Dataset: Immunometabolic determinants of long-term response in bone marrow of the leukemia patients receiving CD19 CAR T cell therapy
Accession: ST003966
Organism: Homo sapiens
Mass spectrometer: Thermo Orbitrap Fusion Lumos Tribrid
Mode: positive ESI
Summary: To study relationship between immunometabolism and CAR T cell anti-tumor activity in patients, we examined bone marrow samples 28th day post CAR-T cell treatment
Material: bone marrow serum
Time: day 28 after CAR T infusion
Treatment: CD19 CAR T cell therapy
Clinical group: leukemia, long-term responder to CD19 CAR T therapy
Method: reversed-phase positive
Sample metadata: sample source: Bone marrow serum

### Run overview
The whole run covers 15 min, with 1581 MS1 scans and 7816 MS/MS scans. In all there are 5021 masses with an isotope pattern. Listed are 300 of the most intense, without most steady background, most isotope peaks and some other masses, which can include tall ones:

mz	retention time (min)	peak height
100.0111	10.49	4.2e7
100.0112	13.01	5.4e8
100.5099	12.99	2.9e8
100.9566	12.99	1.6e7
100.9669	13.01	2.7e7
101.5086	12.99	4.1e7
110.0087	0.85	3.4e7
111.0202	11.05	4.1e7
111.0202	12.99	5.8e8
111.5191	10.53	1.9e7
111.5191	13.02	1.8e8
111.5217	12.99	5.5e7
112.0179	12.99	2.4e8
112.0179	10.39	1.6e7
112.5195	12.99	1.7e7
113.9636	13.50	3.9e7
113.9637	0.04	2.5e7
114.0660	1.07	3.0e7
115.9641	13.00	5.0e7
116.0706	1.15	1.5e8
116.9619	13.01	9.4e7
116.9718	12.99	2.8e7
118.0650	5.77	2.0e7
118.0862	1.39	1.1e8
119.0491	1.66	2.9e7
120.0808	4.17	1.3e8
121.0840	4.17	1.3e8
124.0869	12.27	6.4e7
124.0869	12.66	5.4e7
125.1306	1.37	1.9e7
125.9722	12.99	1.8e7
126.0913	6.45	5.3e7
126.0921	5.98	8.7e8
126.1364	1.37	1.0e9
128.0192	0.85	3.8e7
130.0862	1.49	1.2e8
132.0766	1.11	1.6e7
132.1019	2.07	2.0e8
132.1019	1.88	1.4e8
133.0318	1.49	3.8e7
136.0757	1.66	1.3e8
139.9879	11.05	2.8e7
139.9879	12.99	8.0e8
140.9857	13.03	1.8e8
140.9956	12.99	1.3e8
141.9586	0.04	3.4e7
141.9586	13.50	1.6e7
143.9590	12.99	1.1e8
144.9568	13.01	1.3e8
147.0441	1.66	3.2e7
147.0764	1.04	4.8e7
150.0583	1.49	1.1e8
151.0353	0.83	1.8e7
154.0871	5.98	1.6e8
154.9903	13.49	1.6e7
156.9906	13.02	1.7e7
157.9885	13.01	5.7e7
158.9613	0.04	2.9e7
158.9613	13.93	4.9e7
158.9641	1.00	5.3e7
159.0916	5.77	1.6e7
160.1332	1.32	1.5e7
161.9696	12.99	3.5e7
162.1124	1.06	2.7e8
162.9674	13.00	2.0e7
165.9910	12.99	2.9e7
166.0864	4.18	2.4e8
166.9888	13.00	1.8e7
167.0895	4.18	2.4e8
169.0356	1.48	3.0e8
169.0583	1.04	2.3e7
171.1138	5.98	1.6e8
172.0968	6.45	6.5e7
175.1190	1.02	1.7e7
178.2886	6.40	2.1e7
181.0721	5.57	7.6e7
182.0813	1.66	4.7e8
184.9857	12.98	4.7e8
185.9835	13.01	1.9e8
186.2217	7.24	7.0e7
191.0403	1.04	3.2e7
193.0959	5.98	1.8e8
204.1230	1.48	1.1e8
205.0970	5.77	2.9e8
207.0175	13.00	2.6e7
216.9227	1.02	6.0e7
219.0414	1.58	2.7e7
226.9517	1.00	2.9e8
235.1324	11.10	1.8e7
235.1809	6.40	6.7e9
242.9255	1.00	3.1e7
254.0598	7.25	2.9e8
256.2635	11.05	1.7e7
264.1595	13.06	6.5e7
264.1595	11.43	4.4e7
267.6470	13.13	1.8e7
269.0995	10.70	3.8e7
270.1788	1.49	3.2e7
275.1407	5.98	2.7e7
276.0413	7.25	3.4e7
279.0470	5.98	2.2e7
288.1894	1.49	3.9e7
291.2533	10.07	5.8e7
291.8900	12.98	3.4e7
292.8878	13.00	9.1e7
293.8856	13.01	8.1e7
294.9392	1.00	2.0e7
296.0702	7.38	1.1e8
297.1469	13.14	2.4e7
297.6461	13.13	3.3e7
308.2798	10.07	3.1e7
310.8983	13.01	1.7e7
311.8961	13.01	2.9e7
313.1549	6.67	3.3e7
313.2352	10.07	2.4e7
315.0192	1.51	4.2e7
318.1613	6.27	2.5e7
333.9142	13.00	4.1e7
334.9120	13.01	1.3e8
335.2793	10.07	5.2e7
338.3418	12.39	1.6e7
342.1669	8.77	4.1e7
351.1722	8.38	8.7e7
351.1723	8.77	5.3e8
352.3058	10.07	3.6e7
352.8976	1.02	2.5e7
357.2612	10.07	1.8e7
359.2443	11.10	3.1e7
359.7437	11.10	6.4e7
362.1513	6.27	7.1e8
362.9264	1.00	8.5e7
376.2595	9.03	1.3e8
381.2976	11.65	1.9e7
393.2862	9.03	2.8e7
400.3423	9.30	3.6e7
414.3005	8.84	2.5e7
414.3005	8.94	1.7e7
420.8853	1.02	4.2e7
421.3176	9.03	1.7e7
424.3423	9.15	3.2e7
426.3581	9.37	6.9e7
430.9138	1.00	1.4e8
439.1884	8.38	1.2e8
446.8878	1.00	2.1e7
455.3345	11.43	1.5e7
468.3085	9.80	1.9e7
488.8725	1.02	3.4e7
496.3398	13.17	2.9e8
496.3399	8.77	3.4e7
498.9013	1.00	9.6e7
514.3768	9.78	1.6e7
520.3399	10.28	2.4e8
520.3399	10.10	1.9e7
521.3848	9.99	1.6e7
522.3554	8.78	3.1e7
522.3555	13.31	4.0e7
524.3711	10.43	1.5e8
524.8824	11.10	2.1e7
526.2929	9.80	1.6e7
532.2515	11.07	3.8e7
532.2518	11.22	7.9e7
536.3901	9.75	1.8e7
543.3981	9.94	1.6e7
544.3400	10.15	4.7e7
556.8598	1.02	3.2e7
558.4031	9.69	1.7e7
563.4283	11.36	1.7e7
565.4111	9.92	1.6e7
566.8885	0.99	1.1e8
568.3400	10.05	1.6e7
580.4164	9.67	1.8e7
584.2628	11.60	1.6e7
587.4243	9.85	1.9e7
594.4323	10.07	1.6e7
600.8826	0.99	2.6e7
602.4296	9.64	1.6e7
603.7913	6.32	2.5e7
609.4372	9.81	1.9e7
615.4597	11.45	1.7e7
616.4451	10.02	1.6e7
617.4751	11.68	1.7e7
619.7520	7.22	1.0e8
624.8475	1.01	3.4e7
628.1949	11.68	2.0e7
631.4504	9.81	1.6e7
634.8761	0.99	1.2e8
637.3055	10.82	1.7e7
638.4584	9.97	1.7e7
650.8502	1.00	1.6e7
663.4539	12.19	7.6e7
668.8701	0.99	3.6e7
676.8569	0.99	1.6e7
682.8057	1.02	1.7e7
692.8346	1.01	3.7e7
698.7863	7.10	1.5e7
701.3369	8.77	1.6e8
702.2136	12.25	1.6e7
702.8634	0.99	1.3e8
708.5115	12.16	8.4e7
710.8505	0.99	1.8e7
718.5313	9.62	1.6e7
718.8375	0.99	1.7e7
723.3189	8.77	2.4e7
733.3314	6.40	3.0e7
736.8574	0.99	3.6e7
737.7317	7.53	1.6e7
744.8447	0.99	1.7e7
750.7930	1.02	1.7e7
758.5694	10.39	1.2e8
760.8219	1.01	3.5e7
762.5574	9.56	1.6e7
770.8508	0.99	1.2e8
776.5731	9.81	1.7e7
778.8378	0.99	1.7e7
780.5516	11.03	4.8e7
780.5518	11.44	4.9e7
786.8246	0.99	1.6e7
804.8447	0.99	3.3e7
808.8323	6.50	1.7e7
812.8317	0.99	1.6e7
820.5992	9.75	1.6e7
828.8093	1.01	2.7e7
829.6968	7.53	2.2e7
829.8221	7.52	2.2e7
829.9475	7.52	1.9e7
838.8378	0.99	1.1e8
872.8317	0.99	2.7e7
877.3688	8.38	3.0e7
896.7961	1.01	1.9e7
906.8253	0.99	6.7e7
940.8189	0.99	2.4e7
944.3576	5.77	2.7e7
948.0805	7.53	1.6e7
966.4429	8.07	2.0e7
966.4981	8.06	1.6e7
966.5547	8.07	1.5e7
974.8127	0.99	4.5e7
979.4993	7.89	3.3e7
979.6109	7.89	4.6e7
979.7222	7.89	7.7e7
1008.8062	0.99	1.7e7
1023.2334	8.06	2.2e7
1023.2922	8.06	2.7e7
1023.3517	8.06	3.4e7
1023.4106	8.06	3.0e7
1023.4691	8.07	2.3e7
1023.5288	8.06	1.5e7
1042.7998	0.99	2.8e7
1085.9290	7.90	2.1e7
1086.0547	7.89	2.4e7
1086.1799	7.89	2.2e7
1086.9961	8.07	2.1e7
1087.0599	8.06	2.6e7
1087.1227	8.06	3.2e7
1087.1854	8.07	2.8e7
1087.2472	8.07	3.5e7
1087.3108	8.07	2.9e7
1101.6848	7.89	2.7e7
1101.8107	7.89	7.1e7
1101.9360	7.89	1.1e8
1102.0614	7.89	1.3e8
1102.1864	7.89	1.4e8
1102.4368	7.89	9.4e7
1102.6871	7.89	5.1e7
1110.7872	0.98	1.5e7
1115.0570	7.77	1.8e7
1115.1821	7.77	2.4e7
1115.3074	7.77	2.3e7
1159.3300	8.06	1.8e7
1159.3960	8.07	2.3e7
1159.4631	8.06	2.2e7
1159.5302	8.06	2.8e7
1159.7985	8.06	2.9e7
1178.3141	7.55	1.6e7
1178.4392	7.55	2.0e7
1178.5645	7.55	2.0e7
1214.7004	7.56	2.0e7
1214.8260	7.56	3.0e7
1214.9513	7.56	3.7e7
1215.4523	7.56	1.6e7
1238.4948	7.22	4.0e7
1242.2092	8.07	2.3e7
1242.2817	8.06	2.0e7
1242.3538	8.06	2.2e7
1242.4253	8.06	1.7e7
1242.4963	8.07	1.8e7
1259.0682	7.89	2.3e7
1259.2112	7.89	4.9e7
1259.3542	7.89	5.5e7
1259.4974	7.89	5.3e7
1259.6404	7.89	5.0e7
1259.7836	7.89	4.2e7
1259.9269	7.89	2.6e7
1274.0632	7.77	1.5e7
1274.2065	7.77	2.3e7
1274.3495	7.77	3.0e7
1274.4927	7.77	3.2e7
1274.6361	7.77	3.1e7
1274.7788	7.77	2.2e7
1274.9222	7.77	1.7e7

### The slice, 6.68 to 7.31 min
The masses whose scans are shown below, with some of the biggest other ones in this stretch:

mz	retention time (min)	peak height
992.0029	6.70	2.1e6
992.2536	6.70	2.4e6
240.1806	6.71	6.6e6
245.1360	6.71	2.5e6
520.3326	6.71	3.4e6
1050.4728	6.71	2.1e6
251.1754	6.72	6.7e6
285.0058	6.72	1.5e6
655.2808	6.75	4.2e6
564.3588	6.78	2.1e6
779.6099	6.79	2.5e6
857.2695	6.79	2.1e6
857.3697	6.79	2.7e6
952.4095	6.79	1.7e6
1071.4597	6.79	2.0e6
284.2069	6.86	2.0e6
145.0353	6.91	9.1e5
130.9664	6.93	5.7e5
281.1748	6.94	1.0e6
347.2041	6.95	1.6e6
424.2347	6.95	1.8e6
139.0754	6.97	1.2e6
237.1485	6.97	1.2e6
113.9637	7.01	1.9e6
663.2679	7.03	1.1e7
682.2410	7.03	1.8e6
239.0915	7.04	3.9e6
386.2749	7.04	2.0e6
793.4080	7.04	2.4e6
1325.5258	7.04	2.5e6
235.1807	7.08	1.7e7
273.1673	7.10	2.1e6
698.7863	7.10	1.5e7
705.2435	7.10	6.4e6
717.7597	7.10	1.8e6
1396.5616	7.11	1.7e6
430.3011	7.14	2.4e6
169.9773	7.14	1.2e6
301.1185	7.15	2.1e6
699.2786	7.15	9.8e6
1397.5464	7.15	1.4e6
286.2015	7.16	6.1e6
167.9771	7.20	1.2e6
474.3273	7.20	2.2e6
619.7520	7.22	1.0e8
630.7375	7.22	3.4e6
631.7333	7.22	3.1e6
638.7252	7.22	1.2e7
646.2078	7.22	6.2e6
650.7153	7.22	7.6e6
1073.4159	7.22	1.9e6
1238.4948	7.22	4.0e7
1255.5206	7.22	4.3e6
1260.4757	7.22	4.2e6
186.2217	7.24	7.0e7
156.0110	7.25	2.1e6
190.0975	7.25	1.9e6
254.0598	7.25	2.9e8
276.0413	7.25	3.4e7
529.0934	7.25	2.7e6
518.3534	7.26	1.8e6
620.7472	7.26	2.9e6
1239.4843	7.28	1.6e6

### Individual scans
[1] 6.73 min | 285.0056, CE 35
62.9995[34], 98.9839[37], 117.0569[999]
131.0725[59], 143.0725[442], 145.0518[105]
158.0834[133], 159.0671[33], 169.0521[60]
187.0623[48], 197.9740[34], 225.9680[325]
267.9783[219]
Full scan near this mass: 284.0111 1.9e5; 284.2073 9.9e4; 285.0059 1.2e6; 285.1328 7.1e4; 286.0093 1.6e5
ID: Ion formula probably C11H12BrN2O2+. The selected precursor is its M+2 isotope peak. (p = 0.50)

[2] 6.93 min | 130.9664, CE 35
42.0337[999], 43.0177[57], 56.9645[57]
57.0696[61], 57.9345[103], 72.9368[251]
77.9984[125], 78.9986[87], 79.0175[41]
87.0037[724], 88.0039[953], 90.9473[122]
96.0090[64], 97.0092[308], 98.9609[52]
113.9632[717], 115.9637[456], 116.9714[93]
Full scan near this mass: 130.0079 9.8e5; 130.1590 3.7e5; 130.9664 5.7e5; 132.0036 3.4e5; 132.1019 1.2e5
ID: Formula: undetermined. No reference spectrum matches.

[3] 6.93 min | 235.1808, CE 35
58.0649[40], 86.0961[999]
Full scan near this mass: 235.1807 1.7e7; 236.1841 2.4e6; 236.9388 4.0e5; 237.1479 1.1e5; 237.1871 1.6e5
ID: C14H23N2O+; most likely C14H22N2O as [M+H]+. No structure assigned. (p = 0.99).
Assigned peaks:
  86.0961 = C5H12N+ loss of C9H11NO

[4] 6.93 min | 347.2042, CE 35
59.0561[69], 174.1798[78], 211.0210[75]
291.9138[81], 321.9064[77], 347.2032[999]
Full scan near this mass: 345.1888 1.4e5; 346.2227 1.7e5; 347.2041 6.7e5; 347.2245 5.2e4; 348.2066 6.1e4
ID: Composition C15H32NaO7+; not identified further. Another ion of the same compound would help confirm this.

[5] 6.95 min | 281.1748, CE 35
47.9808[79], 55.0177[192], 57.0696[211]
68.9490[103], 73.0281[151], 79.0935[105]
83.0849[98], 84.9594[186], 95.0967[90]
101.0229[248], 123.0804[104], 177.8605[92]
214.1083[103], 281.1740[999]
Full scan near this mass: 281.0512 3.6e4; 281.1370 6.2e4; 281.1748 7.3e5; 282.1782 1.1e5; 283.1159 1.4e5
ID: Ion formula probably C16H25O4+. (p = 0.76).
Assigned peaks:
  55.0177 = C3H3O+
  57.0696 = C4H9+
  73.0281 = C3H5O2+
  83.0849 = C6H11+ loss of C10H14O4
  101.0229 = C4H5O3+ loss of C12H20O
  123.0804 = C8H11O+ loss of C8H14O3
  281.1740 = precursor

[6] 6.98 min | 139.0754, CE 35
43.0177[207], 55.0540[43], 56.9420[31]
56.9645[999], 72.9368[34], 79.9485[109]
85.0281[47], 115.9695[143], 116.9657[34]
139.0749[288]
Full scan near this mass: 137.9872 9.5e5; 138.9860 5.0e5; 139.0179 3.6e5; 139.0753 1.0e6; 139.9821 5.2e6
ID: Ion formula probably C8H11O2+. The call may need more than this one scan. Some main peaks are unassigned, so the spectrum may be mixed. The spectrum may be mixed.

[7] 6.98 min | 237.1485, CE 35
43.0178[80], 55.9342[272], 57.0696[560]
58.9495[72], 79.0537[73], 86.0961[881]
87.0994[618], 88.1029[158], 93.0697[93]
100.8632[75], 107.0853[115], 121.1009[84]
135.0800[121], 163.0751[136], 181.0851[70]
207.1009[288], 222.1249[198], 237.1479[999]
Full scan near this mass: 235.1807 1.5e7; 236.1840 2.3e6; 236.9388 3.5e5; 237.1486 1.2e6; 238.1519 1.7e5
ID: Formula: undetermined. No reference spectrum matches.

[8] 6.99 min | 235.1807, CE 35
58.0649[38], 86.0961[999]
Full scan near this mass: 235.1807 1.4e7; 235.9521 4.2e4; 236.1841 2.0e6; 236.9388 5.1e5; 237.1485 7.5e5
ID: C14H23N2O+; most likely C14H22N2O as [M+H]+. No structure assigned. (p = 0.99).
Assigned peaks:
  86.0961 = C5H12N+ loss of C9H11NO

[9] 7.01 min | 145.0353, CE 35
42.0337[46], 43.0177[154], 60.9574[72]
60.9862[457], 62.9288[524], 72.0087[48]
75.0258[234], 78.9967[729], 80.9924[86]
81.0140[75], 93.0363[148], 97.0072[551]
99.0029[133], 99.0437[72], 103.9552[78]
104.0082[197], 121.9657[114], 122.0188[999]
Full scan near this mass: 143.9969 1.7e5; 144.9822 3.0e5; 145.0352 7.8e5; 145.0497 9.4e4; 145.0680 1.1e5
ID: Formula: undetermined. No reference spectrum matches.

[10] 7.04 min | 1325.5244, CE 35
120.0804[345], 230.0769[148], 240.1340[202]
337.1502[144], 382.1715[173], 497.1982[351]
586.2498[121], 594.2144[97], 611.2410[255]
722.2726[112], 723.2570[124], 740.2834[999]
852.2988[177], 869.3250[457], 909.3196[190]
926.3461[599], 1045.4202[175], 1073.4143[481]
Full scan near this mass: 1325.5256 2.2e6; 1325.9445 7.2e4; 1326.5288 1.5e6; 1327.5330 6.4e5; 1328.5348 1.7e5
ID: Formula: undetermined. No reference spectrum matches.

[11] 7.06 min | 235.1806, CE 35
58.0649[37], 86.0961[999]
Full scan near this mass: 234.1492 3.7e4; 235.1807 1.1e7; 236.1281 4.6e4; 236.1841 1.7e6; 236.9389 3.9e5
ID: C14H23N2O+; most likely C14H22N2O as [M+H]+. No structure assigned. (p = 0.99).
Assigned peaks:
  86.0961 = C5H12N+ loss of C9H11NO

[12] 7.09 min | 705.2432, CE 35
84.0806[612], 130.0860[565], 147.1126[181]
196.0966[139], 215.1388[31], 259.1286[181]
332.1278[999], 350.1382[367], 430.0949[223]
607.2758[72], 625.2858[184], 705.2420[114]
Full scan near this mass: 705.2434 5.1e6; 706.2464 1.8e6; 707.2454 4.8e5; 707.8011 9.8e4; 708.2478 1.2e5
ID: Ranked ion formulas (unconfirmed): C32H41N4O12S+ 0.09. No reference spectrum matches.

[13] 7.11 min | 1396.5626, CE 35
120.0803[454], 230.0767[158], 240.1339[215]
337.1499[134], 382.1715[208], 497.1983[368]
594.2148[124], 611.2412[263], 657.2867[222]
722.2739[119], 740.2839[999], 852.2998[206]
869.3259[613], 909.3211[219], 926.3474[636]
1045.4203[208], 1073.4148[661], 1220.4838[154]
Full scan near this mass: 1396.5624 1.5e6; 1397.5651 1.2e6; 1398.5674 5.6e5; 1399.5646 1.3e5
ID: Formula: undetermined. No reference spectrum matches.

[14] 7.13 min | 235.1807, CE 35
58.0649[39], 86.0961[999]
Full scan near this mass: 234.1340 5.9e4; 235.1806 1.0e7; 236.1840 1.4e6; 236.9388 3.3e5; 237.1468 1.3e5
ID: C14H23N2O+; most likely C14H22N2O as [M+H]+. No structure assigned. (p = 0.99).
Assigned peaks:
  86.0961 = C5H12N+ loss of C9H11NO

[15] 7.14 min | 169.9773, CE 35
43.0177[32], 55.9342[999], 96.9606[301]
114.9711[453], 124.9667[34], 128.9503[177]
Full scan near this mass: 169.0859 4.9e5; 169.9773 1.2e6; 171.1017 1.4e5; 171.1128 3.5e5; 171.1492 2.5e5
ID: Reads as inorganic or metal-containing ion. (p = 0.80)

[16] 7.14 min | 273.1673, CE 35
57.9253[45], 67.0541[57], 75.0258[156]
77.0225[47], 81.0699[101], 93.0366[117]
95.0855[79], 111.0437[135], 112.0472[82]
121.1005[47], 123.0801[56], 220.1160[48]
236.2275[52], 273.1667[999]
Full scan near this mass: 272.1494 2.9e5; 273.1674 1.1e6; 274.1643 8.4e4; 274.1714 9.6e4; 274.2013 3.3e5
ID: C12H26NaO5+; most likely C12H26O5 as [M+Na]+. No structure assigned. (p = 0.93). Likely class: Organooxygen compounds. Another ion of the same compound would help confirm this.
Assigned peaks:
  67.0541 = C5H7+
  77.0225 = C2H5O3+ loss of C10H21NaO2
  81.0699 = C6H9+
  95.0855 = C7H11+
  111.0437 = C6H7O2+
  121.1005 = C9H13+
  123.0801 = C8H11O+
  273.1667 = precursor

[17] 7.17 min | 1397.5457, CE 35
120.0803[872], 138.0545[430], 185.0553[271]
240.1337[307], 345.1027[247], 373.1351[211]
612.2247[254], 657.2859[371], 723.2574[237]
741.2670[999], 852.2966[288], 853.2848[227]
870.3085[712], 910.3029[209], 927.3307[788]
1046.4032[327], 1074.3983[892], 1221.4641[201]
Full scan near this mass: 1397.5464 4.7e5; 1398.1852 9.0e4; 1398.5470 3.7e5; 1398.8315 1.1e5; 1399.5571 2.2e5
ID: Formula: undetermined. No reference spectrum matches.

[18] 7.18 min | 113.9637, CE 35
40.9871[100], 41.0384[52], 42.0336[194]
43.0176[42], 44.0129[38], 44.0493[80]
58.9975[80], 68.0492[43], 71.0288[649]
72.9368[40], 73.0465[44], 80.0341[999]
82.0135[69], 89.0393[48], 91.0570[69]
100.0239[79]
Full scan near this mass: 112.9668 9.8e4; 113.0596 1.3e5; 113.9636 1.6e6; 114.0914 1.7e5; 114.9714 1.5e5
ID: Formula: undetermined. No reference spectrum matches.

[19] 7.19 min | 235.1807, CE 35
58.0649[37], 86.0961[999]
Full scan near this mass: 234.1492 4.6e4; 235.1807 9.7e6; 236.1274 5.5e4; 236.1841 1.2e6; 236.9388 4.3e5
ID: C14H23N2O+; most likely C14H22N2O as [M+H]+. No structure assigned. (p = 0.99).
Assigned peaks:
  86.0961 = C5H12N+ loss of C9H11NO

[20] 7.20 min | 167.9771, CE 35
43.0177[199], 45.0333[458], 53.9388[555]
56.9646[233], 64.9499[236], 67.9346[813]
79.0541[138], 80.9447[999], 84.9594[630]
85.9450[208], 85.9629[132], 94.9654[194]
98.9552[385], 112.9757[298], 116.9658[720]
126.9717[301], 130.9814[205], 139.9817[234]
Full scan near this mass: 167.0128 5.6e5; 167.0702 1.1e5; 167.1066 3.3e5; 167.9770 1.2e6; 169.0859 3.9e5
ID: Reads as inorganic or metal-containing ion. (p = 0.80)

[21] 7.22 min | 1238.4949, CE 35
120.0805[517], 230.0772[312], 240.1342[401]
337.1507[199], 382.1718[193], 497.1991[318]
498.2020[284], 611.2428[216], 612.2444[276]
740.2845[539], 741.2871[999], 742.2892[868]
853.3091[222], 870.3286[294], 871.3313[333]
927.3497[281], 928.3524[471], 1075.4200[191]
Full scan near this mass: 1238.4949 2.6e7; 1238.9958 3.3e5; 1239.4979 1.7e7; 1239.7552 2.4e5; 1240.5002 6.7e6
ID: Formula: undetermined. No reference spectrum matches.

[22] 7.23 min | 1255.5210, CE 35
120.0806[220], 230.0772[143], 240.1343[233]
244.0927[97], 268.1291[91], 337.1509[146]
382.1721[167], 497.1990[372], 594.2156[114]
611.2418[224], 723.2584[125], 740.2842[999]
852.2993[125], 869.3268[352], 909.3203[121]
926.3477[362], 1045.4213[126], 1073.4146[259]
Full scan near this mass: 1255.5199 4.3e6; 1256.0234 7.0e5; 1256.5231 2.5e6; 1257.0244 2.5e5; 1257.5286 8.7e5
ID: Formula: undetermined. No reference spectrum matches.

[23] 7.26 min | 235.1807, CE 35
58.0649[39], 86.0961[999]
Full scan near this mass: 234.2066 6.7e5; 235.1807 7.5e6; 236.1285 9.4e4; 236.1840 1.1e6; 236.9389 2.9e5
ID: C14H23N2O+; most likely C14H22N2O as [M+H]+. No structure assigned. (p = 0.99).
Assigned peaks:
  86.0961 = C5H12N+ loss of C9H11NO

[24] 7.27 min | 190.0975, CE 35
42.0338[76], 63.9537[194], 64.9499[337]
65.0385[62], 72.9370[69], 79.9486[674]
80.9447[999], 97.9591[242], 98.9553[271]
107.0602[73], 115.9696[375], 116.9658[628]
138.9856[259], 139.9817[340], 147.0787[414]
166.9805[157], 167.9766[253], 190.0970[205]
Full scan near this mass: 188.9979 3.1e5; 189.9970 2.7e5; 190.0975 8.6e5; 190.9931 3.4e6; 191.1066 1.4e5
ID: Ion formula probably C10H12N3O+. The call may need more than this one scan. Some main peaks are unassigned, so the spectrum may be mixed.

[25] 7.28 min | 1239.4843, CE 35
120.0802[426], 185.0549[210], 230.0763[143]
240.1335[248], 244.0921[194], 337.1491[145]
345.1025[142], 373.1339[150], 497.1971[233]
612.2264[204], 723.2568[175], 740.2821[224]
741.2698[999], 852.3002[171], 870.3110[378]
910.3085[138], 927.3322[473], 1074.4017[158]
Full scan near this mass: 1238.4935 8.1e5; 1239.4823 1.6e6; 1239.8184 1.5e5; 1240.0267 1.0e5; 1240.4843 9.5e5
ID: Formula: undetermined. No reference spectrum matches.

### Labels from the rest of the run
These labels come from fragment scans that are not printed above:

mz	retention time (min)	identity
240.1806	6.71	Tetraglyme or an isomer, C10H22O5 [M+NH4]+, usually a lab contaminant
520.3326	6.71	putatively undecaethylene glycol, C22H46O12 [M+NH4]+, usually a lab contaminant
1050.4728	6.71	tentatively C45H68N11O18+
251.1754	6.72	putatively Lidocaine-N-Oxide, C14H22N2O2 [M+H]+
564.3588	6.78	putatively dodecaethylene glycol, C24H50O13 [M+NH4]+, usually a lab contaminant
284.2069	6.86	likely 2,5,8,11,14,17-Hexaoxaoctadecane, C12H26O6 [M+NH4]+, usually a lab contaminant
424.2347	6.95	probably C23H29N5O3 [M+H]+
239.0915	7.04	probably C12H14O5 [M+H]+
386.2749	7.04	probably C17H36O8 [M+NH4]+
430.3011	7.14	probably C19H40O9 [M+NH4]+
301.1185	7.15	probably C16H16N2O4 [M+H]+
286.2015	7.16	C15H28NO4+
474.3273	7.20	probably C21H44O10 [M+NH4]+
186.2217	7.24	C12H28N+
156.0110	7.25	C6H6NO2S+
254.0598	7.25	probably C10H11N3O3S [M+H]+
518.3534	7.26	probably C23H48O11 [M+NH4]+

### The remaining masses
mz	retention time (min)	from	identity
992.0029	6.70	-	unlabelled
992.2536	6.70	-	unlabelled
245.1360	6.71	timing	probably [M+Na]+ of the molecule that gives 240.1806 (Tetraglyme or an isomer), usually a lab contaminant
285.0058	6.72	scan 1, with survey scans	probably an isotope peak of 283.0077
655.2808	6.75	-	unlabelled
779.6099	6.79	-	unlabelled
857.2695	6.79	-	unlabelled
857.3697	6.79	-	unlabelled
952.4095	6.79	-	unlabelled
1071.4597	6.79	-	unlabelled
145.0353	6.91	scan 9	unlabelled
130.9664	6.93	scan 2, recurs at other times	unlabelled (perhaps background, or a peak's tail)
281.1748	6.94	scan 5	tentatively C16H25O4+
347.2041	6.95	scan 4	probably C15H32NaO7+
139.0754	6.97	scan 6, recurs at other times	tentatively C8H11O2+ (the spectrum may be mixed) (perhaps background, or a peak's tail)
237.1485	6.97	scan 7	unlabelled
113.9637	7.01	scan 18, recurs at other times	unlabelled (perhaps background, or a peak's tail)
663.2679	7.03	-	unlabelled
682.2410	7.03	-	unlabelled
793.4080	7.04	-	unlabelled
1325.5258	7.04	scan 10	unlabelled
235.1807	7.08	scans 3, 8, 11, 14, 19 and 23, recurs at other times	probably C14H22N2O [M+H]+ (perhaps background, or a peak's tail)
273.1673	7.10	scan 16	probably C12H26O5 [M+Na]+
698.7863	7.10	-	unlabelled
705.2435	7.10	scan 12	unlabelled
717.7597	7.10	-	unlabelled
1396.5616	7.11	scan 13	unlabelled
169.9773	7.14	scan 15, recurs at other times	probably an inorganic or metal-containing ion (perhaps background, or a peak's tail)
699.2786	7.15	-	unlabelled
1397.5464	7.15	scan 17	unlabelled
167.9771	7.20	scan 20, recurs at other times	probably an inorganic or metal-containing ion (perhaps background, or a peak's tail)
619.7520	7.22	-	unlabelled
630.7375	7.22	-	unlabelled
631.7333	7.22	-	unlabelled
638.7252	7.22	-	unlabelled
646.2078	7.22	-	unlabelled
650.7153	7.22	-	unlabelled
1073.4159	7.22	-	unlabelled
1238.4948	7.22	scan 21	unlabelled
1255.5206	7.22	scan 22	unlabelled
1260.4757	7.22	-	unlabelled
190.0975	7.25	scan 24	tentatively C10H12N3O+ (the spectrum may be mixed)
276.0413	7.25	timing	probably [M+Na]+ of the molecule that gives 254.0598 (C10H11N3O3S)
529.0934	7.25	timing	probably [2M+Na]+ of the molecule that gives 254.0598 (C10H11N3O3S)
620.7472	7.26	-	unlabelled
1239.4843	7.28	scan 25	unlabelled

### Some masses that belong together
- At 6.71 min, 2 masses probably come from one molecule, Tetraglyme or an isomer (C10H22O5), usually a lab contaminant: 240.1806 [M+NH4]+ and 245.1360 [M+Na]+.
- At 7.25 min, 3 masses probably come from one molecule, C10H11N3O3S: 254.0598 [M+H]+, 276.0413 [M+Na]+ and 529.0934 [2M+Na]+.